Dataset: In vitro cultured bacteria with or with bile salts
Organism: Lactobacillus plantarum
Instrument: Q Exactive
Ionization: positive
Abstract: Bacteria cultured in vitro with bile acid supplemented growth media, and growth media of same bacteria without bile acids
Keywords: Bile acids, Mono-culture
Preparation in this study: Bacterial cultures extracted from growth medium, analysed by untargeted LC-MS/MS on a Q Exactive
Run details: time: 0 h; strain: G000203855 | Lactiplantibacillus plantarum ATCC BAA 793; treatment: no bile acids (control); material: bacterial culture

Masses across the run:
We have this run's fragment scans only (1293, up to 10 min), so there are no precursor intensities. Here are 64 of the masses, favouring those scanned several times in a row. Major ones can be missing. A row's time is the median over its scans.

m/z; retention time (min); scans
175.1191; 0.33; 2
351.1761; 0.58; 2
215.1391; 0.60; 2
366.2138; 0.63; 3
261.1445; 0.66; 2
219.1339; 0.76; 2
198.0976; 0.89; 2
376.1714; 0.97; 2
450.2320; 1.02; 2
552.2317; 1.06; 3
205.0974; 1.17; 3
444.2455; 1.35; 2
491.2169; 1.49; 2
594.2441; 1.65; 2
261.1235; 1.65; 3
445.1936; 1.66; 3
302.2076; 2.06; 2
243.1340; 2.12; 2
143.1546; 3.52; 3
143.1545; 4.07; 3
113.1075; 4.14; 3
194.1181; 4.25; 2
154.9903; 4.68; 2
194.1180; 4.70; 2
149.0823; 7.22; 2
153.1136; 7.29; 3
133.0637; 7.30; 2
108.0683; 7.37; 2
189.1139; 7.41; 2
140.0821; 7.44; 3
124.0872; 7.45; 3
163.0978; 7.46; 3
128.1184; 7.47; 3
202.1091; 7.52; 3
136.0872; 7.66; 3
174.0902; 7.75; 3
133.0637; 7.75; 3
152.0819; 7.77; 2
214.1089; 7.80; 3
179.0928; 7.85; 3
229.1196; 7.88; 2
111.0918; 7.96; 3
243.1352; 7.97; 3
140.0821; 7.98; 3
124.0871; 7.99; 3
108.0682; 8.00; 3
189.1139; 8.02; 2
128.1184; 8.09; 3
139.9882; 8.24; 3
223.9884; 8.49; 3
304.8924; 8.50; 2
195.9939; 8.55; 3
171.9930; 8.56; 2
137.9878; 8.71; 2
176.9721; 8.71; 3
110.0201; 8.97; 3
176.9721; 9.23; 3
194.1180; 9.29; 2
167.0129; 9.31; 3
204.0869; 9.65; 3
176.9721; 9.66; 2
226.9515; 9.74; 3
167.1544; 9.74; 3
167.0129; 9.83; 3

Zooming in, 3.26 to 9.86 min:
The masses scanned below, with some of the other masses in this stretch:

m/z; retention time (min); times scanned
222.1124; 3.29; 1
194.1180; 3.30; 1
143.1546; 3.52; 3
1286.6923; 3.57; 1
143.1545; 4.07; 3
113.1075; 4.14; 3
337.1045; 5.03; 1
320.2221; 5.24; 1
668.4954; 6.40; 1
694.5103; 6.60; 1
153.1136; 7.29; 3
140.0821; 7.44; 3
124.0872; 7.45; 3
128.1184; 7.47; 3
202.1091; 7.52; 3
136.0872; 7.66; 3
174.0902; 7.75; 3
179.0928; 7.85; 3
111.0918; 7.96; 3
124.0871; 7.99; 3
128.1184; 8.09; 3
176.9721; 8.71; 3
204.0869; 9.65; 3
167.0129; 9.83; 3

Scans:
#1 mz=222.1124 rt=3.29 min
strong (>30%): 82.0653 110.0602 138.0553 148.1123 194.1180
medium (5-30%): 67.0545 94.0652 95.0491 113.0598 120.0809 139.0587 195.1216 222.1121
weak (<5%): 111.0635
C12H16NO3+; most likely C12H15NO3 as [M+H]+. No structure assigned.
Peak formulas, by exact mass: 67.0545: C5H7+ (C7H9NO3 lost); 82.0653: C5H8N+ (C7H8O3 lost); 94.0652: C6H8N+ (C6H8O3 lost); 95.0491: C6H7O+ (C6H9NO2 lost); 110.0602: C6H8NO+ (C6H8O2 lost); 113.0598: C6H9O2+ (C6H7NO lost); 120.0809: C8H10N+ (C4H6O3 lost); 138.0553: C7H8NO2+ (C5H8O lost); 148.1123: C10H14N+ (C2H2O3 lost); 194.1180: C11H16NO2+ (CO lost); 222.1121: C12H16NO3+ precursor
Structure candidates for C12H15NO3 [M+H]+, most likely first: CCC(C)C1C(=O)OCc2ccc(C=O)n21 (0.42); Cc1ccc(C=O)n1C1C(=O)OC(C)C1C (in silico) (0.03); none of these (0.55)

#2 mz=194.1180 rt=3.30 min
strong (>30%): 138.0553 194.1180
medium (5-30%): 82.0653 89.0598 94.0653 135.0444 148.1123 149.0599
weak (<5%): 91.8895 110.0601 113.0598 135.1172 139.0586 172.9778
The ion is C11H16NO2+. Possibly formed in the source.
Peak formulas, by exact mass: 82.0653: C5H8N+ (C6H8O2 lost); 94.0653: C6H8N+ (C5H8O2 lost); 110.0601: C6H8NO+ (C5H8O lost); 113.0598: C6H9O2+ (C5H7N lost); 135.0444: C8H7O2+ (C3H9N lost); 135.1172: C10H15+ (CHNO2 lost); 138.0553: C7H8NO2+ (C4H8 lost); 148.1123: C10H14N+ (CH2O2 lost); 149.0599: C9H9O2+ (C2H7N lost); 194.1180: C11H16NO2+ precursor

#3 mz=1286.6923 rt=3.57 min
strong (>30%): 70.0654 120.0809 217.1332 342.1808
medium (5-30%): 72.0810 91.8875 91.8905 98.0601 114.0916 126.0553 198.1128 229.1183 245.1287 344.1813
By mass alone: 126.0553 C6H8NO2+, 120.0809 C8H10N+, 114.0916 C6H12NO+, 98.0601 C5H8NO+, 72.0810 C4H10N+, 70.0654 C4H8N+.

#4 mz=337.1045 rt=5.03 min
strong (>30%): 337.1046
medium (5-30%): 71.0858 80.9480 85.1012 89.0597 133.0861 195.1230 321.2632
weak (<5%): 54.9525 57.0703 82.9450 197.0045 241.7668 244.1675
[M+Na]+ of C18H18O5: Diethylene glycol dibenzoate, O=C(OCCOCCOC(=O)c1ccccc1)c1ccccc1. This ion alone may not settle the call.
Peak formulas, by exact mass: 57.0703: C4H9+; 71.0858: C5H11+; 85.1012: C6H13+; 337.1046: C18H18NaO5+ precursor

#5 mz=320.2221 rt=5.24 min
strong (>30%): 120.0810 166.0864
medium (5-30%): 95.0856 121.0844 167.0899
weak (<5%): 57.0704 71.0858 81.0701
[M+H]+ of Phe-C10:0 (C19H29NO3); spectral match. CCCCCCCCCC(=O)NC(Cc1ccccc1)C(=O)O.
Peak formulas, by exact mass: 57.0704: C4H9+ from *CCCC; 71.0858: C5H11+ from *CCCCC; 81.0701: C6H9+; 95.0856: C7H11+; 120.0810: C8H10N+ phenylalanine immonium; 166.0864: C9H12NO2+ from *NC(Cc1ccccc1)C(=O)O

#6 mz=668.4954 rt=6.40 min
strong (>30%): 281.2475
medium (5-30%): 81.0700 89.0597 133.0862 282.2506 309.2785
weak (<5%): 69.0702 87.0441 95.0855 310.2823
C34H70NO11+; most likely C34H66O11 as [M+NH4]+. No structure assigned.
Peak formulas, by exact mass: 69.0702: C5H9+; 81.0700: C6H9+; 89.0597: C4H9O2+; 133.0862: C6H13O3+; 281.2475: C18H33O2+; 309.2785: C20H37O2+

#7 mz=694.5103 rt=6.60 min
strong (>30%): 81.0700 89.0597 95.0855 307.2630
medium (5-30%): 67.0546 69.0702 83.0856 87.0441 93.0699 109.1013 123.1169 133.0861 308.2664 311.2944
C36H72NO11+; most likely C36H68O11 as [M+NH4]+. No structure assigned.
Peak formulas, by exact mass: 67.0546: C5H7+; 69.0702: C5H9+; 81.0700: C6H9+; 83.0856: C6H11+; 87.0441: C4H7O2+; 89.0597: C4H9O2+; 93.0699: C7H9+; 95.0855: C7H11+; 109.1013: C8H13+; 123.1169: C9H15+; 133.0861: C6H13O3+; 307.2630: C20H35O2+; 311.2944: C20H39O2+
Structure candidates for C36H68O11 [M+NH4]+, most likely first: CCCCCC=CCC=CCCCCCCCC(=O)OCCOCCOCCOCCOCCOCCOCCOCCOCCO (in silico) (0.22); none of these (0.78)

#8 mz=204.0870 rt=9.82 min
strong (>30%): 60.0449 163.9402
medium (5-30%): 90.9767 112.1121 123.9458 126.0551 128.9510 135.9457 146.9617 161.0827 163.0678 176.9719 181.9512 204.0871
Best ion formula, uncertain: C8H14NO5+. The call may need more than this one scan.

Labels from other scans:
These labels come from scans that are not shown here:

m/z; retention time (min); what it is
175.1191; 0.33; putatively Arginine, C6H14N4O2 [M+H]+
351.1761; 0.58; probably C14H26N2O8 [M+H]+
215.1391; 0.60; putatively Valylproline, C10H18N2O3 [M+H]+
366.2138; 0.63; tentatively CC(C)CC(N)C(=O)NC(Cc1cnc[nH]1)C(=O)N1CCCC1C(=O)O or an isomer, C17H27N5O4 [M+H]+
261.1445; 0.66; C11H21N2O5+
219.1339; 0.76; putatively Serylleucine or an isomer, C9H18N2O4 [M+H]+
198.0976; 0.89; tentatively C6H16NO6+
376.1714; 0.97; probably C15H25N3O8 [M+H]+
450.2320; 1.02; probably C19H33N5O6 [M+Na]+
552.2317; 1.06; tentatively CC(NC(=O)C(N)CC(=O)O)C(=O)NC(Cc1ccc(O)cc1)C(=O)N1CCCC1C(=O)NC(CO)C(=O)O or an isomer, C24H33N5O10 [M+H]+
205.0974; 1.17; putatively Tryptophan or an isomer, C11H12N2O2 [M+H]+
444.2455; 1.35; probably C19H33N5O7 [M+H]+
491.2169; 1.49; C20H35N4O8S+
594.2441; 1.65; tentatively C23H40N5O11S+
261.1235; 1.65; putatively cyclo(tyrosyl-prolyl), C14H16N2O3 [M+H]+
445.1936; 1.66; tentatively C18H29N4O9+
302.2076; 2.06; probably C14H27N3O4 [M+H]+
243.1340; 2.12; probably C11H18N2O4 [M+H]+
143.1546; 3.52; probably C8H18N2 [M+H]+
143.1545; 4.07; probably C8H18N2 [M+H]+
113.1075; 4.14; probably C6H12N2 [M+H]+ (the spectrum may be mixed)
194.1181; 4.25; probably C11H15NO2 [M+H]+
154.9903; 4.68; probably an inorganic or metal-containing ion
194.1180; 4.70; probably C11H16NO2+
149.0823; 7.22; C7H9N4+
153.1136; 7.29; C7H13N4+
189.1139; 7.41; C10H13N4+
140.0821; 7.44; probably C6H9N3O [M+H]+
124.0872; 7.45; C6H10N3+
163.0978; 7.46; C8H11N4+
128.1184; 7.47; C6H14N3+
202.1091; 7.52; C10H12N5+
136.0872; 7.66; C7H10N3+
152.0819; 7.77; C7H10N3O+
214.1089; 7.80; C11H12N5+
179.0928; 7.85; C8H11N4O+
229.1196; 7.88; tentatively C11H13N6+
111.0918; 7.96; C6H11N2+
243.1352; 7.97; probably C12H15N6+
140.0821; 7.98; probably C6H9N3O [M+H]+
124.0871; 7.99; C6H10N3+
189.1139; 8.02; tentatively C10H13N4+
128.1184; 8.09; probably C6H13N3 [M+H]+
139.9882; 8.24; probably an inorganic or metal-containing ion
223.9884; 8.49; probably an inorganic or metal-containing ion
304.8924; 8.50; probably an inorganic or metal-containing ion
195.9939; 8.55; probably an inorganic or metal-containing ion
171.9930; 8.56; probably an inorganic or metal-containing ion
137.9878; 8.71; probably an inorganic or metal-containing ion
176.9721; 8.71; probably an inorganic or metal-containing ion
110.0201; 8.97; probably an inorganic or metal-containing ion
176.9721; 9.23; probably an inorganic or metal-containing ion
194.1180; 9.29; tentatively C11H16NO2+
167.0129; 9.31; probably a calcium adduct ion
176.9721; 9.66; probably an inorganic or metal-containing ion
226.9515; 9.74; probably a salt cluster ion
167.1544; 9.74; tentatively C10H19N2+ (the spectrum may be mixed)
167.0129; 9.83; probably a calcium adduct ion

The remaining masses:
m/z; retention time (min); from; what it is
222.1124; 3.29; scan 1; probably C12H15NO3 [M+H]+
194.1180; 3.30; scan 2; C11H16NO2+
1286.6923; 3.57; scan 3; unassigned
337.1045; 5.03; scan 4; likely Diethylene glycol dibenzoate, C18H18O5 [M+Na]+, usually a lab contaminant
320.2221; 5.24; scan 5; putatively Phe-C10:0, C19H29NO3 [M+H]+
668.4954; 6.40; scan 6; probably C34H66O11 [M+NH4]+
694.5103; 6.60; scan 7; probably C36H68O11 [M+NH4]+, in a PEG-type series, so probably a contaminant
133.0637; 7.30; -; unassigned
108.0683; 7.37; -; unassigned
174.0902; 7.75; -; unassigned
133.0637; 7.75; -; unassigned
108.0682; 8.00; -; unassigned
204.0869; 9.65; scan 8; tentatively C8H14NO5+